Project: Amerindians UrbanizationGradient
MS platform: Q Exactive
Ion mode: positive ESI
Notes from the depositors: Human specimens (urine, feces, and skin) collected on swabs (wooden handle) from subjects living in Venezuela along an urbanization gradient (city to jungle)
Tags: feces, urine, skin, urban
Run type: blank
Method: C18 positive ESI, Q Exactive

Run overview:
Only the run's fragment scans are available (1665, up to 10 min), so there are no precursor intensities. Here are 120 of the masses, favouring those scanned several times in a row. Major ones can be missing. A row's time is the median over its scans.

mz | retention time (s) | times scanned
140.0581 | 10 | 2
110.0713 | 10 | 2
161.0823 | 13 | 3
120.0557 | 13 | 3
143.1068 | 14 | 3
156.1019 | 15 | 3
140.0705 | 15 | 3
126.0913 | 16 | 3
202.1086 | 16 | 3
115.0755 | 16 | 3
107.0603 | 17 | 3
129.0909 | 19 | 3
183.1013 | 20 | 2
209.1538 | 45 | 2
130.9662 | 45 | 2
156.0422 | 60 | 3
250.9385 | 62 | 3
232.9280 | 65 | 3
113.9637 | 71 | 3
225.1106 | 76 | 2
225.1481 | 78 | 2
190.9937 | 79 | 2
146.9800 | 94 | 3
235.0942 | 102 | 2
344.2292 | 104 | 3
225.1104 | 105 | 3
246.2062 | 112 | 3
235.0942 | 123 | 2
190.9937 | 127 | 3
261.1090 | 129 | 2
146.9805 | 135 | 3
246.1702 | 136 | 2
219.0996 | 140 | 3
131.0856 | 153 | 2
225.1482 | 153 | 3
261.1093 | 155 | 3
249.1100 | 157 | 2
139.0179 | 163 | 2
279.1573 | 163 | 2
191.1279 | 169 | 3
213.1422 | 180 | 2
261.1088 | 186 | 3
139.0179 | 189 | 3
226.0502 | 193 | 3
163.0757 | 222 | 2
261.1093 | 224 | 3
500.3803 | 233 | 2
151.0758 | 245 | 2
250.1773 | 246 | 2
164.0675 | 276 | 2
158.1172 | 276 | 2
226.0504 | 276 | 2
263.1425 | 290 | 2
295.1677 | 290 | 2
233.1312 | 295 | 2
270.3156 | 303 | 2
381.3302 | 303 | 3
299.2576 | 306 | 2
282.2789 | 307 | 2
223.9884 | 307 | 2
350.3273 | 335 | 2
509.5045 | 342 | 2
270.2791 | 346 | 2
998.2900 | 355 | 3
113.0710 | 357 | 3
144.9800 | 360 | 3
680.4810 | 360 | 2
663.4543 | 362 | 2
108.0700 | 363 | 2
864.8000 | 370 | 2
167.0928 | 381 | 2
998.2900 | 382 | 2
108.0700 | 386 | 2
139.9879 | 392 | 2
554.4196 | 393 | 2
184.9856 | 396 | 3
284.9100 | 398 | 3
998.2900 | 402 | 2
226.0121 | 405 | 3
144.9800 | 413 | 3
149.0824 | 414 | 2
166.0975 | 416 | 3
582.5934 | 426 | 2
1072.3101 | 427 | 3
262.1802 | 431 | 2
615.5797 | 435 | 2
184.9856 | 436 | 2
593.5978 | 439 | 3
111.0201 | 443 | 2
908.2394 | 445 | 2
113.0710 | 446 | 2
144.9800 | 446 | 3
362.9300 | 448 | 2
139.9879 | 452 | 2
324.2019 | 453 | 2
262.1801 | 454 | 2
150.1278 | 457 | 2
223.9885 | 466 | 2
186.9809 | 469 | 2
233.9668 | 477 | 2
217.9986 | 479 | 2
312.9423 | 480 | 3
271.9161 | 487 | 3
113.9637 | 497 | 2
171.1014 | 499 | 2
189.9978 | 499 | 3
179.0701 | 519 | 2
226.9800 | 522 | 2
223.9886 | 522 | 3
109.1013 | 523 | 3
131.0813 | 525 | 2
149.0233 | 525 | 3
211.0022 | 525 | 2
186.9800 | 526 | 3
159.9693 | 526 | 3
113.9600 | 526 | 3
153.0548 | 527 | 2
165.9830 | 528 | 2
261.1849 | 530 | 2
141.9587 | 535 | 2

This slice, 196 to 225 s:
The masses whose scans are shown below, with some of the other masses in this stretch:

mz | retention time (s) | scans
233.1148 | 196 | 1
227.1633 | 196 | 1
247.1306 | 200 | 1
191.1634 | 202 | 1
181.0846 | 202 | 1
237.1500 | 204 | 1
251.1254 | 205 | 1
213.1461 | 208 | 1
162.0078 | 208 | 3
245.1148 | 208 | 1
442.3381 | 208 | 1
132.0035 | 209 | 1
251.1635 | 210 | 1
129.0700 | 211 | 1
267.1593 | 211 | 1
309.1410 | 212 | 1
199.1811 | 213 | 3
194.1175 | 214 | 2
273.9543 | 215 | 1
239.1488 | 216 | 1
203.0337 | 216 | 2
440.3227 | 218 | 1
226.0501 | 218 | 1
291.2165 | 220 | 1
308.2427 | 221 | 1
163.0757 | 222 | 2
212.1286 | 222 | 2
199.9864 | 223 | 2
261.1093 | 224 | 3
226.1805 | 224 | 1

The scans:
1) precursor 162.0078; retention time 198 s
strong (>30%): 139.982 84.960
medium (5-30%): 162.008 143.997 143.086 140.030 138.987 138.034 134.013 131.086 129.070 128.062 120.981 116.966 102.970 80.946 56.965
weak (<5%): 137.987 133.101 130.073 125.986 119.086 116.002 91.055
Likely inorganic or metal-containing ion.

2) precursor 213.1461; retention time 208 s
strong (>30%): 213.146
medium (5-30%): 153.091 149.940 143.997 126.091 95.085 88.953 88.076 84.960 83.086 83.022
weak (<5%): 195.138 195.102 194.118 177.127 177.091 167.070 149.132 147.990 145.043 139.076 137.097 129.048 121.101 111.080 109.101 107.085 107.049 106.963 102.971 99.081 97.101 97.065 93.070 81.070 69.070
Tentative composition C10H22NaO3+. This ion alone may not settle the call.

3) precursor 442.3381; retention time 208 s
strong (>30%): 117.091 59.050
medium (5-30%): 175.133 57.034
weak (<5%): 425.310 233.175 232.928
[M+NH4]+ of C21H44O8, probably PPG (7), CC(O)COC(C)COC(C)COC(C)COC(C)COC(C)COC(C)CO. Likely class: Organooxygen compounds.
Chance of each structure for C21H44O8 [M+NH4]+: PPG (7), CC(O)COC(C)COC(C)COC(C)COC(C)COC(C)COC(C)CO (0.86) | CC(O)COCC(C)OCC(C)OCC(C)OCC(C)OCC(C)OCC(C)O (0.03) | other (0.11)
Peaks: 57.034 C3H5O+ | 59.050 C3H7O+ | 117.091 C6H13O2+ | 175.133 C9H19O3+ | 233.175 C12H25O4+ | 425.310 C21H45O8+

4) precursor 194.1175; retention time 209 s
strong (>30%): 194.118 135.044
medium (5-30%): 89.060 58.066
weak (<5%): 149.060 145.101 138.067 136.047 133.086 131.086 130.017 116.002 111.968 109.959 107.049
[M]+ of C11H16NO2; best candidate, uncertain: (4-carboxyphenyl)methyl-trimethylazanium, C[N+](C)(C)Cc1ccc(C(=O)O)cc1.
Chance of each structure for C11H16NO2 [M]+: (4-carboxyphenyl)methyl-trimethylazanium, C[N+](C)(C)Cc1ccc(C(=O)O)cc1 (0.55) | (3-carboxyphenyl)methyl-trimethylazanium, C[N+](C)(C)Cc1cccc(C(=O)O)c1 (0.06) | other (0.39)
Peaks: 58.066 C3H8N+ | 135.044 C8H7O2+ | 194.118 precursor

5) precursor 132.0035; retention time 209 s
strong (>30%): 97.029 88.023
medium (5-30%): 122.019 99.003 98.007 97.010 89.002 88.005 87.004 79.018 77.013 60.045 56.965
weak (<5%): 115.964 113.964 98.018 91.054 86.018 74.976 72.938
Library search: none. No confident formula.

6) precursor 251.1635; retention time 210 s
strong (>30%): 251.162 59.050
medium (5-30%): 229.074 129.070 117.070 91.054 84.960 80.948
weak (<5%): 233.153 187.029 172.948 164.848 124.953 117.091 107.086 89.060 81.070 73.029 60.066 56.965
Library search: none. Ranked ion formulas (unconfirmed): C15H23O3+, score 0.81. Assuming C15H23O3+: fragment formulas: 233.153 C15H21O2+, 129.070 C10H9+, 117.091 C6H13O2+, 117.070 C9H9+, 107.086 C8H11+, 91.054 C7H7+, 81.070 C6H9+, 73.029 C3H5O2+, 59.050 C3H7O+.

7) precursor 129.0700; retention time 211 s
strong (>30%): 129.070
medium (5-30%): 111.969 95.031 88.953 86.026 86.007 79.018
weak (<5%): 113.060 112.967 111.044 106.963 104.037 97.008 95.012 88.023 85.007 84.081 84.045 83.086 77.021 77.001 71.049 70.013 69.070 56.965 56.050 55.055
Tentative composition C10H9+.

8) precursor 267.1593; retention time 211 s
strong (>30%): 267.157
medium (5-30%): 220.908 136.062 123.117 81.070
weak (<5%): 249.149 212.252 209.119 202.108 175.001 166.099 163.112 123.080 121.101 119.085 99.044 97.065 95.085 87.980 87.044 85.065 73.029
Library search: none. No confident formula. Losses from the precursor: H2O to 249.149, C6H10O4 to 121.101. Fragments with one fitting formula: 123.117 C9H15+, 121.101 C9H13+, 119.085 C9H11+, 95.085 C7H11+, 87.044 C4H7O2+, 81.070 C6H9+, 73.029 C3H5O2+.

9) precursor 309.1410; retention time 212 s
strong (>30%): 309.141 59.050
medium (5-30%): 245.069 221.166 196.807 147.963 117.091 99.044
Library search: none. Ranked ion formulas (unconfirmed): C10H21N4O7+, score 0.10. Fragments with one fitting formula: 59.050 C3H7O+.

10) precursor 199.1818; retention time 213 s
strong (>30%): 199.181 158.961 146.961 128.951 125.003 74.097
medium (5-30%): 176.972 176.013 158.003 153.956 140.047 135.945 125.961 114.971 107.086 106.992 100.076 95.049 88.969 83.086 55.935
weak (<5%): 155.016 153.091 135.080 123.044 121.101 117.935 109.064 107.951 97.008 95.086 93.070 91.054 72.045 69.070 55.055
Tentative composition C11H23N2O+. This spectrum alone may not be enough to confirm it. Some main peaks are unassigned, so the spectrum may be mixed.

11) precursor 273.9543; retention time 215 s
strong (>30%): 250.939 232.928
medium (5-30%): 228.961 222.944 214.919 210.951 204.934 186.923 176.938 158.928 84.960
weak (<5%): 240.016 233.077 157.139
Likely inorganic or metal-containing ion.

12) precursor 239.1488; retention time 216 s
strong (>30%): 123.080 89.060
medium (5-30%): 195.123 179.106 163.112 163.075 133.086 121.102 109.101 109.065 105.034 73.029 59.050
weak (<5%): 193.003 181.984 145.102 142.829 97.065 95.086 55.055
[M+H]+ of C10H22O6; best candidate, uncertain: pentaethylene glycol, OCCOCCOCCOCCOCCO.
Chance of each structure for C10H22O6 [M+H]+: pentaethylene glycol, OCCOCCOCCOCCOCCO (0.57) | other (0.43)
Peaks: 59.050 C3H7O+ | 73.029 C3H5O2+ | 89.060 C4H9O2+ | 95.086 C7H11+ | 97.065 C6H9O+ | 105.034 C7H5O+ | 109.065 C7H9O+ | 109.101 C8H13+ | 121.102 C9H13+ | 123.080 C8H11O+ | 133.086 C6H13O3+ | 195.123 C8H19O5+

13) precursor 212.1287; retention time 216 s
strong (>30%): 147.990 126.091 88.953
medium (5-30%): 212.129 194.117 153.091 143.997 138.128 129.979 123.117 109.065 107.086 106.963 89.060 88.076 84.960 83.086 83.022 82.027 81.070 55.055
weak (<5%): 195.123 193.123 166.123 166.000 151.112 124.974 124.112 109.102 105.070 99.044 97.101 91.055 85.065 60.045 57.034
Tentative composition C11H18NO3+. Some main peaks are unassigned, so the spectrum may be mixed.

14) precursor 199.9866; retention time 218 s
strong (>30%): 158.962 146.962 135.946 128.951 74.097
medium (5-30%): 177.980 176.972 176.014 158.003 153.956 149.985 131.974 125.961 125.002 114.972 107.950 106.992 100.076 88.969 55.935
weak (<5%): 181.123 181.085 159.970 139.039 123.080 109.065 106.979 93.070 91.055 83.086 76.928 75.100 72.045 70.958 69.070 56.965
Likely inorganic or metal-containing ion.

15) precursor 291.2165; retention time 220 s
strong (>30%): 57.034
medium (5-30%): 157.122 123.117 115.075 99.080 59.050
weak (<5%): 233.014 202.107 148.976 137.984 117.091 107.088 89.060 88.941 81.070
Tentatively C=CCOCC(C)OCC(C)OCC(C)OCC(C)O or a related isomer (C15H30O5, [M+H]+).
Chance of each structure for C15H30O5 [M+H]+: C=CCOCC(C)OCC(C)OCC(C)OCC(C)O (0.40) | 2-[2-[2-(2-prop-2-enoxypropoxy)propoxy]propoxy]propan-1-ol, C=CCOC(C)COC(C)COC(C)COC(C)CO (0.18) | other (0.42)
Peaks: 57.034 C3H5O+ | 59.050 C3H7O+ | 99.080 C6H11O+ | 115.075 C6H11O2+ | 123.117 C9H15+ | 157.122 C9H17O2+

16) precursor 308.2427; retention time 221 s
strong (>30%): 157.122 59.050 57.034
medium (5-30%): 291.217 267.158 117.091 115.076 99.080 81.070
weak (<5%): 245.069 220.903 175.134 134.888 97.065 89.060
Comes out with scan 15, and together they fit one molecule, C15H30O5, as [M+H]+ there and [M+NH4]+ here. So this ion is probably C15H34NO5+.
Chance of each structure for C15H30O5 [M+NH4]+: C=CCOCC(C)OCC(C)OCC(C)OCC(C)O (0.44) | 2-[2-[2-(2-prop-2-enoxypropoxy)propoxy]propoxy]propan-1-ol, C=CCOC(C)COC(C)COC(C)COC(C)CO (0.09) | CC1COC(C)COC(C)COC(C)COC(C)CO1 (in silico) (0.03) | other (0.44)
Peaks: 57.034 C3H5O+ | 59.050 C3H7O+ | 81.070 C6H9+ | 99.080 C6H11O+ | 115.076 C6H11O2+ | 117.091 C6H13O2+ | 157.122 C9H17O2+ | 291.217 C15H31O5+

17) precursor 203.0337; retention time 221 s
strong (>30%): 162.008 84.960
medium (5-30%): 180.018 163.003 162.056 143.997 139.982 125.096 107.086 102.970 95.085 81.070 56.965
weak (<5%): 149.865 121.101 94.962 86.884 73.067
Reads as calcium adduct ion (CaC5H11N2O4+).

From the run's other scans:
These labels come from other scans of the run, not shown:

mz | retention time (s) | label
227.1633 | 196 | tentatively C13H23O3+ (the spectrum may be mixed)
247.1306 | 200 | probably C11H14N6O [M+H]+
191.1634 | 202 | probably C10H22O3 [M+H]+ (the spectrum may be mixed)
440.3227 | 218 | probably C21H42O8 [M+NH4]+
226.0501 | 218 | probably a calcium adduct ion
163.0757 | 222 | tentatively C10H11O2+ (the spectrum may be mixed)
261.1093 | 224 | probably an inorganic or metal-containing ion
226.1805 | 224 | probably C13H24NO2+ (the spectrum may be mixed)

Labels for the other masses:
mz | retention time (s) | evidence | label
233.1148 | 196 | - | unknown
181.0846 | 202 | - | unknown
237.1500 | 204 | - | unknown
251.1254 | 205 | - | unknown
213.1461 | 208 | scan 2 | tentatively C10H22NaO3+
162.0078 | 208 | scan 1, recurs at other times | probably an inorganic or metal-containing ion (perhaps background, or a peak's tail)
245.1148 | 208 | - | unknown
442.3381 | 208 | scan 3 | likely PPG (7), C21H44O8 [M+NH4]+, usually a lab contaminant
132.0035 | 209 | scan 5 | unknown
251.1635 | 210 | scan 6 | unknown
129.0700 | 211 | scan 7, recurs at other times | tentatively C10H9+ (perhaps background, or a peak's tail)
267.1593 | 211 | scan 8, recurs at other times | unknown (perhaps background, or a peak's tail)
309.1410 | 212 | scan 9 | unknown
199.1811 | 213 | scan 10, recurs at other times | tentatively C11H23N2O+ (the spectrum may be mixed) (perhaps background, or a peak's tail)
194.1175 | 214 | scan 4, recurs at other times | tentatively (4-carboxyphenyl)methyl-trimethylazanium, C11H16NO2 [M]+, usually a lab contaminant (perhaps background, or a peak's tail)
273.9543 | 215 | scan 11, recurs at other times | probably an inorganic or metal-containing ion (perhaps background, or a peak's tail)
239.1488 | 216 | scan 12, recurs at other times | tentatively pentaethylene glycol, C10H22O6 [M+H]+, usually a lab contaminant (perhaps background, or a peak's tail)
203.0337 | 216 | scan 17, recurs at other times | probably a calcium adduct ion (perhaps background, or a peak's tail)
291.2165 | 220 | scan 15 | tentatively C=CCOCC(C)OCC(C)OCC(C)OCC(C)O or an isomer, C15H30O5 [M+H]+, usually a lab contaminant
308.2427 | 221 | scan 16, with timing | probably [M+NH4]+ of the molecule that gives 291.2165 (tentatively C=CCOCC(C)OCC(C)OCC(C)OCC(C)O or an isomer), usually a lab contaminant
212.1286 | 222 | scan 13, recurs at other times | tentatively C11H18NO3+ (the spectrum may be mixed) (perhaps background, or a peak's tail)
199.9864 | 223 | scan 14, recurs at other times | probably an inorganic or metal-containing ion (perhaps background, or a peak's tail)

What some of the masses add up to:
- At 220 s, 2 masses probably come from one molecule, tentatively C=CCOCC(C)OCC(C)OCC(C)OCC(C)O or an isomer (C15H30O5), usually a lab contaminant: 291.2165 [M+H]+ and 308.2427 [M+NH4]+.